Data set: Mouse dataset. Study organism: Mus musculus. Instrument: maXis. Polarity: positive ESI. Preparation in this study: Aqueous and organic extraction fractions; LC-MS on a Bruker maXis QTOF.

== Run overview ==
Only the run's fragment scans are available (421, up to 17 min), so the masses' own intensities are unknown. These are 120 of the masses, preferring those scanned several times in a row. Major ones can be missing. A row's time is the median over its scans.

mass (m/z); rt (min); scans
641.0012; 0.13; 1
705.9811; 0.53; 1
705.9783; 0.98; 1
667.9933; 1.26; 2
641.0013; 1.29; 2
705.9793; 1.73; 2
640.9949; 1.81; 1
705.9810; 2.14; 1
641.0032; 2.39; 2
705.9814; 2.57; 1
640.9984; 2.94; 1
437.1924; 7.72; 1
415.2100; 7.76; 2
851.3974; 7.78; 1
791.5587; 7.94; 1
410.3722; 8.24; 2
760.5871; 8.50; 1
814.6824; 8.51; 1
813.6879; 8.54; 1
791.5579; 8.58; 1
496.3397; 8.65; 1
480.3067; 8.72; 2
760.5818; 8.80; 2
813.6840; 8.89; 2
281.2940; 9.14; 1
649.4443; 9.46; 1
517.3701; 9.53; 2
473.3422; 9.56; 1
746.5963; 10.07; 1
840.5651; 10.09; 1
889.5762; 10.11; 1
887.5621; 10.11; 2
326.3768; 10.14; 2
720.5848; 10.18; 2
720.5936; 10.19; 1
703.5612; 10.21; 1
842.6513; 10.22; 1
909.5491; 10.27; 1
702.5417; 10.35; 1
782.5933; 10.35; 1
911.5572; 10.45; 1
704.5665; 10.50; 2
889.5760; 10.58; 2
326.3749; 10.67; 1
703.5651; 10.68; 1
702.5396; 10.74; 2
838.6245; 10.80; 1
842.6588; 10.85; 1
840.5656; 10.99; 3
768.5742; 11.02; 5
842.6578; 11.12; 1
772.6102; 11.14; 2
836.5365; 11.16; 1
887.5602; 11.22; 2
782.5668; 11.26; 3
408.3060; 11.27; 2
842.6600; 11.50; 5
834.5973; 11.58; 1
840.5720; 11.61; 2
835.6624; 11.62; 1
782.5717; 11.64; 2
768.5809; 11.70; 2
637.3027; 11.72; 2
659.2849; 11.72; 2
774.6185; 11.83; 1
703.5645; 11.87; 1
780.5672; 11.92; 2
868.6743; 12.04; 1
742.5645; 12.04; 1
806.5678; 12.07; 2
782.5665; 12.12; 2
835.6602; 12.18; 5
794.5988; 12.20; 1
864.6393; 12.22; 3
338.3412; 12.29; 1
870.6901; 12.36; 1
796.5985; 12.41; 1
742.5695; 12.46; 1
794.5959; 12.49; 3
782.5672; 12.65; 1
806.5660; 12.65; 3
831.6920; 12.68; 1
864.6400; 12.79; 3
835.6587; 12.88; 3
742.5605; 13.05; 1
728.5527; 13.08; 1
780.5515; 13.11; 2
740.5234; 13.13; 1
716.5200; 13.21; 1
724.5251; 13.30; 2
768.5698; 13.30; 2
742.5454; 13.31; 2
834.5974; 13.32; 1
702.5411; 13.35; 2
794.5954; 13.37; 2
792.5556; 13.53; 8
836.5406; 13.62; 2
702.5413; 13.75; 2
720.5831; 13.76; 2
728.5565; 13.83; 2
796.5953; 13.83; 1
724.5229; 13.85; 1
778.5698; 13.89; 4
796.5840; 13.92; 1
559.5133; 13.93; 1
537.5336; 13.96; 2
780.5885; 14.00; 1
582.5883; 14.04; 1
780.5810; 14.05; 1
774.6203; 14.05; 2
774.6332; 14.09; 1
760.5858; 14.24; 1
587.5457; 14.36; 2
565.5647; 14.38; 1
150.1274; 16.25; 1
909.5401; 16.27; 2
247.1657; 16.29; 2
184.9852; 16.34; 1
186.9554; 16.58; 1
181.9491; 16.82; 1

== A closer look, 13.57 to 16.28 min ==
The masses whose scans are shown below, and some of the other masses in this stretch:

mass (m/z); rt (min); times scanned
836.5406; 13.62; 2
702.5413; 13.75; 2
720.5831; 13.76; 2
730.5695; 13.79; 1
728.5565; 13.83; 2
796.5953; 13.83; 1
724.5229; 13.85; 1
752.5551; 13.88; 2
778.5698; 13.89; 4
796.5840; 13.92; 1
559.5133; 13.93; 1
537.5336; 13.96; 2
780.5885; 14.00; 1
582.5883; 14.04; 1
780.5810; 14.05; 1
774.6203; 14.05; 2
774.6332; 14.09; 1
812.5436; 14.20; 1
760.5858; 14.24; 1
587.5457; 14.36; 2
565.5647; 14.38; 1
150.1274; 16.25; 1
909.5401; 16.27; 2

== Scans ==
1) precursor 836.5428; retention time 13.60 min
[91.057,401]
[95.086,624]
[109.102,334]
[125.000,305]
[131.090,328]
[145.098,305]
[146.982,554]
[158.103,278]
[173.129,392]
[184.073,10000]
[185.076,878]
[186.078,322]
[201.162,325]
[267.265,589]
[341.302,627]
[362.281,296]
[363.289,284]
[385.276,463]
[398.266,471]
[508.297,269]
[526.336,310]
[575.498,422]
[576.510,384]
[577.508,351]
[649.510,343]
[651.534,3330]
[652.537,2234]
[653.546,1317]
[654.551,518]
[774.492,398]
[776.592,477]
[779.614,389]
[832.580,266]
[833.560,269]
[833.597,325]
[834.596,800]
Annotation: Ion C46H79NO10P+, likely [M+H]+ of C46H78NO10P; structure open. Class: Glycerophospholipids.
Peak assignments:
  95.086: C7H11+
  146.982: C4H4O4P+
  341.302: C21H41O3+
  575.498: C37H67O4+
  653.546: C43H73O4+

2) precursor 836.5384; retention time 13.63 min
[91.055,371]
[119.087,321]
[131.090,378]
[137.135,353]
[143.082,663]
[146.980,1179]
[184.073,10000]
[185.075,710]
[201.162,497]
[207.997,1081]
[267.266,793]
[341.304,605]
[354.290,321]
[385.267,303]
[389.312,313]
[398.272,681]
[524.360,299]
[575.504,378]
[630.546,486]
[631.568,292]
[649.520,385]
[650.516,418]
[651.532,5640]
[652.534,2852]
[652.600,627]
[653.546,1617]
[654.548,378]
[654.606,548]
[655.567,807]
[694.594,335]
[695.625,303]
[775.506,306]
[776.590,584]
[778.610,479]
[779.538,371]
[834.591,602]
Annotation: Ion C46H79NO10P+, likely [M+H]+ of C46H78NO10P; structure open. Class: Glycerophospholipids.
Peak assignments:
  146.980: C3HNO6+•
  201.162: C15H21+
  267.266: C18H35O+
  341.304: C21H41O3+
  630.546: C40H72NO4+
  652.600: C44H78NO2+
  653.546: C43H73O4+
  655.567: C43H75O4+

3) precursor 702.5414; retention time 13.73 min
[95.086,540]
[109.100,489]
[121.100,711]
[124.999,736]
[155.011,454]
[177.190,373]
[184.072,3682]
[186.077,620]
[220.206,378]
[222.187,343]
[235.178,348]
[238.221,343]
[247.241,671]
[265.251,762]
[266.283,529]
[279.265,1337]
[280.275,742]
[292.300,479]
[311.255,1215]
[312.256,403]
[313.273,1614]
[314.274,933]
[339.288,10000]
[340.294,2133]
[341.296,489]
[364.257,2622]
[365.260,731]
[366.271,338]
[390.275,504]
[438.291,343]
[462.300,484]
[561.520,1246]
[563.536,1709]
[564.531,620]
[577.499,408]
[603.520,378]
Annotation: The ion is C39H77NO7P+. Class: Glycerophospholipids.
Peak assignments:
  95.086: C7H11+
  109.100: C8H13+
  121.100: C9H13+
  124.999: C2H6O4P+
  247.241: C18H31+
  265.251: C18H33O+
  266.283: C18H36N+
  279.265: C19H35O+
  292.300: C20H38N+
  311.255: C19H35O3+
  313.273: C19H37O3+
  339.288: C21H39O3+
  364.257: C18H39NO4P+
  390.275: C20H41NO4P+
  462.300: C23H45NO6P+
  561.520: C37H69O3+
  563.536: C37H71O3+
  564.531: C36H70NO3+

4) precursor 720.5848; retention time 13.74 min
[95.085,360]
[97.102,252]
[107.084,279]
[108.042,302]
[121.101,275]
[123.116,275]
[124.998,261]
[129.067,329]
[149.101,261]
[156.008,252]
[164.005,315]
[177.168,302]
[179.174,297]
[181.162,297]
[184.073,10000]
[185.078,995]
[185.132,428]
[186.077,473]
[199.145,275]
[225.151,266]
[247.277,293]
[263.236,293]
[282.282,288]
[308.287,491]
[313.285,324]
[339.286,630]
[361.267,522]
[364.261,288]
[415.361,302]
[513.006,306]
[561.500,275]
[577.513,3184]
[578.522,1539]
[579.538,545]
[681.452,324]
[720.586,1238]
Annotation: [M+H]+ of PC O-32:0, C40H82NO7P (rule-based lipid annotation). Sum composition; the individual chains are not resolved.
Peak assignments:
  185.132: C14H17+
  339.286: C21H39O3+
  578.522: C33H73NO4P+
  720.586: C40H83NO7P+ (precursor)

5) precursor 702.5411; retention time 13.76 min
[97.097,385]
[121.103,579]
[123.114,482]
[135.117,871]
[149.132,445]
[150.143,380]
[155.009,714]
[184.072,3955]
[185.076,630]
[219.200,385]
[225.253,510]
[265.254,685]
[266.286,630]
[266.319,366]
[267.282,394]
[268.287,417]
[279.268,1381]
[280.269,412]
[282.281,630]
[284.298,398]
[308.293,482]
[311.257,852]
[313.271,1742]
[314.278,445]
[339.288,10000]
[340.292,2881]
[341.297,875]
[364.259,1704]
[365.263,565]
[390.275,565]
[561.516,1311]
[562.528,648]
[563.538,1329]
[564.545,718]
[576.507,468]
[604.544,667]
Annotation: The ion is C39H77NO7P+. Class: Glycerophospholipids.
Peak assignments:
  135.117: C10H15+
  149.132: C11H17+
  155.009: C3H8O5P+
  265.254: C18H33O+
  279.268: C19H35O+
  308.293: C20H38NO+
  311.257: C19H35O3+
  313.271: C19H37O3+
  339.288: C21H39O3+
  364.259: C18H39NO4P+
  390.275: C20H41NO4P+
  562.528: C33H73NO3P+
  563.538: C37H71O3+
  576.507: C33H71NO4P+
  604.544: C35H75NO4P+ loss of C4H2O3

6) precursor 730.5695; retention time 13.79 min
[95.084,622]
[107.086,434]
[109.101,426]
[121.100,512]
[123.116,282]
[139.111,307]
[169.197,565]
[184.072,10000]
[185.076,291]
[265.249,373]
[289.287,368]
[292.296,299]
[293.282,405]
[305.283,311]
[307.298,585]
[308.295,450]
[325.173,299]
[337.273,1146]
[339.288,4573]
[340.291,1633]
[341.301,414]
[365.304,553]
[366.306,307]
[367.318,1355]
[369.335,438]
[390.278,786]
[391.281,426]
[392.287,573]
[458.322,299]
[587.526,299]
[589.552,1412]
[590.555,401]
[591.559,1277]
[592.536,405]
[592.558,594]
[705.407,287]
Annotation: The ion is C41H81NO7P+. Class: Glycerophospholipids.
Peak assignments:
  107.086: C8H11+
  109.101: C8H13+
  121.100: C9H13+
  293.282: C20H37O+
  307.298: C21H39O+
  308.295: C20H38NO+
  337.273: C21H37O3+
  339.288: C21H39O3+
  341.301: C21H41O3+
  365.304: C23H41O3+
  367.318: C23H43O3+
  369.335: C23H45O3+
  391.281: C24H39O4+
  589.552: C39H73O3+
  592.536: C34H75NO4P+

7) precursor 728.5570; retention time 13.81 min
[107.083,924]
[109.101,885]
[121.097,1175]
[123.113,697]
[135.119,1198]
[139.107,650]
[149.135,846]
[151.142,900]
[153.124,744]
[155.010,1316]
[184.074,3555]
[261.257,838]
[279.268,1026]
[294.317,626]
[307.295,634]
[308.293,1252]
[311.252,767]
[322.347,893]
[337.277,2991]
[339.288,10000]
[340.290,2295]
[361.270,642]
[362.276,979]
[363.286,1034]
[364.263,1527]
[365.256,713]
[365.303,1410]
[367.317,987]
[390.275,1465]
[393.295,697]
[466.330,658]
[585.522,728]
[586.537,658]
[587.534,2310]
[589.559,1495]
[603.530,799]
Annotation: The ion is C41H79NO7P+. Class: Glycerophospholipids.
Peak assignments:
  109.101: C8H13+
  155.010: C3H8O5P+
  261.257: C19H33+
  279.268: C19H35O+
  308.293: C20H38NO+
  322.347: C22H44N+
  337.277: C24H35N+•
  339.288: C21H39O3+
  361.270: C23H37O3+
  363.286: C23H39O3+
  364.263: C25H34NO+
  365.303: C23H41O3+
  367.317: C23H43O3+
  466.330: C23H49NO6P+
  585.522: C39H69O3+
  587.534: C39H71O3+
  603.530: C39H71O4+

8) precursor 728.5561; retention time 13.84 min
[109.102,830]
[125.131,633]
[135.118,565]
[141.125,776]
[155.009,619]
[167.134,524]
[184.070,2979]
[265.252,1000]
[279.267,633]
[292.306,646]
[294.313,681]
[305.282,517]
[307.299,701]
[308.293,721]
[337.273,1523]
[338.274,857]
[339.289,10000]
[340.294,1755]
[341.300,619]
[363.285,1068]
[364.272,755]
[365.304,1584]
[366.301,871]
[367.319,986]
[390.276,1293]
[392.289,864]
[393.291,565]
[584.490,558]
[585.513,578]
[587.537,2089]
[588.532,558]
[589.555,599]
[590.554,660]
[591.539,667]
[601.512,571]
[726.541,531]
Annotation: The ion is C41H79NO7P+. Class: Glycerophospholipids.
Peak assignments:
  125.131: C9H17+
  155.009: C3H8O5P+
  265.252: C18H33O+
  279.267: C19H35O+
  294.313: C20H40N+
  305.282: C21H37O+
  307.299: C21H39O+
  308.293: C20H38NO+
  337.273: C21H37O3+
  339.289: C21H39O3+
  365.304: C23H41O3+
  366.301: C22H40NO3+
  367.319: C23H43O3+
  392.289: C20H43NO4P+
  587.537: C39H71O3+
  588.532: C38H70NO3+
  589.555: C39H73O3+

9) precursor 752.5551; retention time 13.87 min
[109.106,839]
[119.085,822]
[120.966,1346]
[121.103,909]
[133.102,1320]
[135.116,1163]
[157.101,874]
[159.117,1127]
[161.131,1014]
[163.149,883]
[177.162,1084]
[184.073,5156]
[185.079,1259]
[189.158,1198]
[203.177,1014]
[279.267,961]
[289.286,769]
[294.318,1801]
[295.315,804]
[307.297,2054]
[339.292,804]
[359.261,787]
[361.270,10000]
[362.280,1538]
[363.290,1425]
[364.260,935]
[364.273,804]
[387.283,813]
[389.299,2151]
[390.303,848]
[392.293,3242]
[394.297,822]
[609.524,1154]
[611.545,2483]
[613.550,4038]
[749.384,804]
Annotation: The ion is C43H79NO7P+. Class: Glycerophospholipids.
Peak assignments:
  119.085: C9H11+
  135.116: C10H15+
  157.101: C12H13+
  159.117: C12H15+
  177.162: C13H21+
  203.177: C15H23+
  279.267: C19H35O+
  289.286: C21H37+
  307.297: C21H39O+
  361.270: C23H37O3+
  362.280: C19H41NO3P+

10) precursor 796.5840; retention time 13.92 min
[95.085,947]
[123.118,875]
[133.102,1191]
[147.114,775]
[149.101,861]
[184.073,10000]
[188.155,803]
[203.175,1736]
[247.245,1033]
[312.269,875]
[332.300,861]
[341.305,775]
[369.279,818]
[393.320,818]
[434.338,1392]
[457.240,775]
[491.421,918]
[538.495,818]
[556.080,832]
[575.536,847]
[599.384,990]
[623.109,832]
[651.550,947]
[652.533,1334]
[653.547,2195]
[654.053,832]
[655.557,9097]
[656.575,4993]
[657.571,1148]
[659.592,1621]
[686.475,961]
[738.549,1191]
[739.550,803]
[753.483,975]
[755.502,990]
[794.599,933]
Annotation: The ion is C45H83NO8P+. Class: Glycerophospholipids.
Peak assignments:
  95.085: C7H11+
  312.269: C22H34N+
  341.305: C21H41O3+
  369.279: C25H37O2+
  491.421: C28H60O4P+
  538.495: C37H64NO+
  575.536: C38H71O3+
  656.575: C39H79NO4P+
  686.475: C37H69NO8P+
  738.549: C43H79O7P+•

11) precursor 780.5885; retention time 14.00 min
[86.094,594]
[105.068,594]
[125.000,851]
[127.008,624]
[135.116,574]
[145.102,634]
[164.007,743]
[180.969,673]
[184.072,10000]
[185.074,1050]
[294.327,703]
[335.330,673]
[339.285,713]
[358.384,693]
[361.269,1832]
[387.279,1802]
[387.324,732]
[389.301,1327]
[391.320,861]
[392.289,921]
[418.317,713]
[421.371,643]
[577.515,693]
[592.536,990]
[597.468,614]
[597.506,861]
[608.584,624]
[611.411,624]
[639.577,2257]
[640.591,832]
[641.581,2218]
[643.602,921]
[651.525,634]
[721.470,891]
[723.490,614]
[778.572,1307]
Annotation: Ion formula probably C45H83NO7P+. Class: Glycerophospholipids.
Peak assignments:
  125.000: C2H6O4P+
  135.116: C10H15+
  145.102: C11H13+
  335.330: C23H43O+
  387.324: C26H43O2+
  389.301: C25H41O3+
  391.320: C25H43O3+
  392.289: C20H43NO4P+
  577.515: C37H69O4+
  643.602: C43H79O3+

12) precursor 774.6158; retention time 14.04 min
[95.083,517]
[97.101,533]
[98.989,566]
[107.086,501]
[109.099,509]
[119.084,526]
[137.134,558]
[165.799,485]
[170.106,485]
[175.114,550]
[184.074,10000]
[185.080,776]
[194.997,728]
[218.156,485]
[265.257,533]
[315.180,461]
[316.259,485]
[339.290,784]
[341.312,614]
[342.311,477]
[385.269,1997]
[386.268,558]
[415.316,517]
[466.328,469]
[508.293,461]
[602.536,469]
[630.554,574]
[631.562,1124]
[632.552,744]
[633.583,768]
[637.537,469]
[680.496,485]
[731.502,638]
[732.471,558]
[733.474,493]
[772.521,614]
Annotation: Small ions: 107.086 C8H11+, 97.101 C7H13+.

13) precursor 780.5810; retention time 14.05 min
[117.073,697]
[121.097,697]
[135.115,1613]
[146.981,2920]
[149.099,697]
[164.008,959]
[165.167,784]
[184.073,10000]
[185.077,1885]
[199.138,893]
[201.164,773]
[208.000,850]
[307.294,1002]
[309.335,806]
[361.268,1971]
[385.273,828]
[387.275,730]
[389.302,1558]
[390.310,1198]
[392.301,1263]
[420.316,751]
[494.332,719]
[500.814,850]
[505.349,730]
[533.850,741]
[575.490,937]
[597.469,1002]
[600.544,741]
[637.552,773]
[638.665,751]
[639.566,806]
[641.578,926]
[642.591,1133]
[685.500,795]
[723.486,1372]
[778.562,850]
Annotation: No confident match or formula.

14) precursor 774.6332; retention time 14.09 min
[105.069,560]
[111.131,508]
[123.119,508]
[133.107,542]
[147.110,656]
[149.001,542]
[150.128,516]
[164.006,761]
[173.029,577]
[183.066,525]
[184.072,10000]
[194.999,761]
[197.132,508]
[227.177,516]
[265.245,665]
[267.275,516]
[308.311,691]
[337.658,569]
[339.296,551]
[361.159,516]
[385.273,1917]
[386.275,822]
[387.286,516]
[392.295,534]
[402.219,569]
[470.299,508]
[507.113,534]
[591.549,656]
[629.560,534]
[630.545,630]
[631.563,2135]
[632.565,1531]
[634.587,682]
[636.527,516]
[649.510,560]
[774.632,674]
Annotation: Lipid: PC O-36:1 (C44H88NO7P, [M+H]+). Sum composition; the individual chains are not resolved.
Peak assignments:
  105.069: C8H9+
  150.128: C10H16N+
  183.066: C9H11O4+
  197.132: C15H17+
  227.177: C17H23+
  385.273: C25H37O3+
  387.286: C25H39O3+
  392.295: C27H38NO+
  629.560: C38H78O4P+
  631.563: C41H75O4+
  634.587: C37H81NO4P+
  636.527: C35H75NO6P+
  649.510: C36H74O7P+
  774.632: C44H89NO7P+ (precursor)

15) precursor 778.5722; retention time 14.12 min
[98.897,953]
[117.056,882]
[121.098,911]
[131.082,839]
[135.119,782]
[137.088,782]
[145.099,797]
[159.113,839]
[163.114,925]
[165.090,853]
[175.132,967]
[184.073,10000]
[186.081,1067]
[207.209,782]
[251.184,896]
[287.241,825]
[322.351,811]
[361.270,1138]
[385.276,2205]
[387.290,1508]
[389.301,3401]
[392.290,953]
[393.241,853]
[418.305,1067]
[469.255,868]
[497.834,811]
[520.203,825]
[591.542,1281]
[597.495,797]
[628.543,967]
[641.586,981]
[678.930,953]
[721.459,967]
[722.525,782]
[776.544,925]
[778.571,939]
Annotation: Ion formula probably C45H81NO7P+. Class: Glycerophospholipids.
Peak assignments:
  165.090: C10H13O2+
  175.132: C9H19O3+
  207.209: C15H27+
  385.276: C28H35N+•
  387.290: C25H39O3+
  389.301: C25H41O3+
  392.290: C20H43NO4P+
  418.305: C22H45NO4P+
  591.542: C35H76O4P+
  641.586: C43H77O3+
  778.571: C45H81NO7P+ (precursor)

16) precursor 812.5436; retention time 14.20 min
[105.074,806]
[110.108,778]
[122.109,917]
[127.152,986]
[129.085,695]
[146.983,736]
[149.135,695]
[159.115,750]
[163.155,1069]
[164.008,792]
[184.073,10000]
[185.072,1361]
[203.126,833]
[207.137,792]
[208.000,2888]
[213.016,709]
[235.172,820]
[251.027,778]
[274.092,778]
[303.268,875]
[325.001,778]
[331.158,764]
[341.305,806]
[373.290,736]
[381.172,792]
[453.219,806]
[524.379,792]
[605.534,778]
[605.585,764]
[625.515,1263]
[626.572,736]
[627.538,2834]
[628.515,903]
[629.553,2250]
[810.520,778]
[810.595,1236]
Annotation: Probably PS 38:4, C44H78NO10P, as [M+H]+.
Peak assignments:
  146.983: C4H4O4P+
  159.115: C12H15+
  203.126: C10H19O4+
  207.137: C13H19O2+
  208.000: C5H7NO6P+
  213.016: C5H10O7P+
  274.092: C11H16NO7+
  303.268: C21H35O+
  341.305: C21H41O3+
  373.290: C28H37+
  605.534: C35H73O7+
  605.585: C40H77O3+
  629.553: C41H73O4+

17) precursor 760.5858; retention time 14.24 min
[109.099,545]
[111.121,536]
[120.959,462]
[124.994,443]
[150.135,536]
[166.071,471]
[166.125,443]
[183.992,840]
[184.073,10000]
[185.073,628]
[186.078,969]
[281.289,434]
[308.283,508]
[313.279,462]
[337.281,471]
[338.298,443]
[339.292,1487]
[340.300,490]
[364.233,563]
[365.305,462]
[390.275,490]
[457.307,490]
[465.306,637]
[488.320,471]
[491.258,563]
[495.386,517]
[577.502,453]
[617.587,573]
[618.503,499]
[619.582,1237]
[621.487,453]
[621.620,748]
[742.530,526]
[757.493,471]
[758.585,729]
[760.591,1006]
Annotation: Level 3: PC 34:1 | C42H82NO8P | [M+H]+. Only the total of carbons and double bonds is known.
Peak assignments:
  166.071: C5H12NO5+
  339.292: C24H37N+•
  340.300: C24H38N+
  365.305: C23H41O3+
  457.307: C25H46O5P+
  617.587: C41H77O3+
  621.487: C34H70O7P+
  621.620: C41H81O3+

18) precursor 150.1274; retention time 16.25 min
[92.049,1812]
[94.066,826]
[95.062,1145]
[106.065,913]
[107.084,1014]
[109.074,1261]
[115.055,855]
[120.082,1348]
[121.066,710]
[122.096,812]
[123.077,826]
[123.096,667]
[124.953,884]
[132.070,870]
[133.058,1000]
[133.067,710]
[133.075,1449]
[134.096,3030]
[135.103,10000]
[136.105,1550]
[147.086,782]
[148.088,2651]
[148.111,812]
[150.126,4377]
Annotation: The ion is C10H16N+.
Peak assignments:
  92.049: C6H6N+ loss of C4H10
  106.065: C7H8N+ loss of C3H8
  107.084: C8H11+ loss of C2H5N
  122.096: C8H12N+ loss of C2H4
  134.096: C9H12N+ loss of CH4
  135.103: C9H13N+•
  150.126: C10H16N+ (precursor)

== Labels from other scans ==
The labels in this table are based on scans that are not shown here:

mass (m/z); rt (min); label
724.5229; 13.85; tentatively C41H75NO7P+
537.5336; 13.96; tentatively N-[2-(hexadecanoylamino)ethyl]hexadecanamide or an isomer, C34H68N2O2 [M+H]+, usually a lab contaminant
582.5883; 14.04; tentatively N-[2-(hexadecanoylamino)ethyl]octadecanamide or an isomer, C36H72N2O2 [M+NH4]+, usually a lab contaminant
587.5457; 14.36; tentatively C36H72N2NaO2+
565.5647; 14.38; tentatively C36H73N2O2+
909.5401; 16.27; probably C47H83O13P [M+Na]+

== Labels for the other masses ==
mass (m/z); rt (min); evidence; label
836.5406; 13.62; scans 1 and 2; probably C46H78NO10P [M+H]+
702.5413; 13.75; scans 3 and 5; C39H77NO7P+
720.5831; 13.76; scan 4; PC O-32:0, C40H82NO7P [M+H]+
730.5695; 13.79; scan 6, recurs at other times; C41H81NO7P+ (perhaps background, or a peak's tail)
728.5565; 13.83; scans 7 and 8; C41H79NO7P+
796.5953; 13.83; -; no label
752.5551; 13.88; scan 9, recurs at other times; C43H79NO7P+ (perhaps background, or a peak's tail)
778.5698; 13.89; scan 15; tentatively C45H81NO7P+
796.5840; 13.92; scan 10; C45H83NO8P+
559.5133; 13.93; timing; probably [M+Na]+ of the molecule that gives 537.5336 (tentatively N-[2-(hexadecanoylamino)ethyl]hexadecanamide or an isomer), usually a lab contaminant
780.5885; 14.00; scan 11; tentatively C45H83NO7P+
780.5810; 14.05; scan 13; no label
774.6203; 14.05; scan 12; no label
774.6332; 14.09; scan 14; PC O-36:1, C44H88NO7P [M+H]+
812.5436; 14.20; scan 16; likely PS 38:4, C44H78NO10P [M+H]+
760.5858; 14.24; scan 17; PC 34:1, C42H82NO8P [M+H]+
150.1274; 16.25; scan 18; C10H16N+

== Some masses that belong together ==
- At 13.96 min, 2 masses probably come from one molecule, tentatively N-[2-(hexadecanoylamino)ethyl]hexadecanamide or an isomer (C34H68N2O2), usually a lab contaminant: 537.5336 [M+H]+ and 559.5133 [M+Na]+.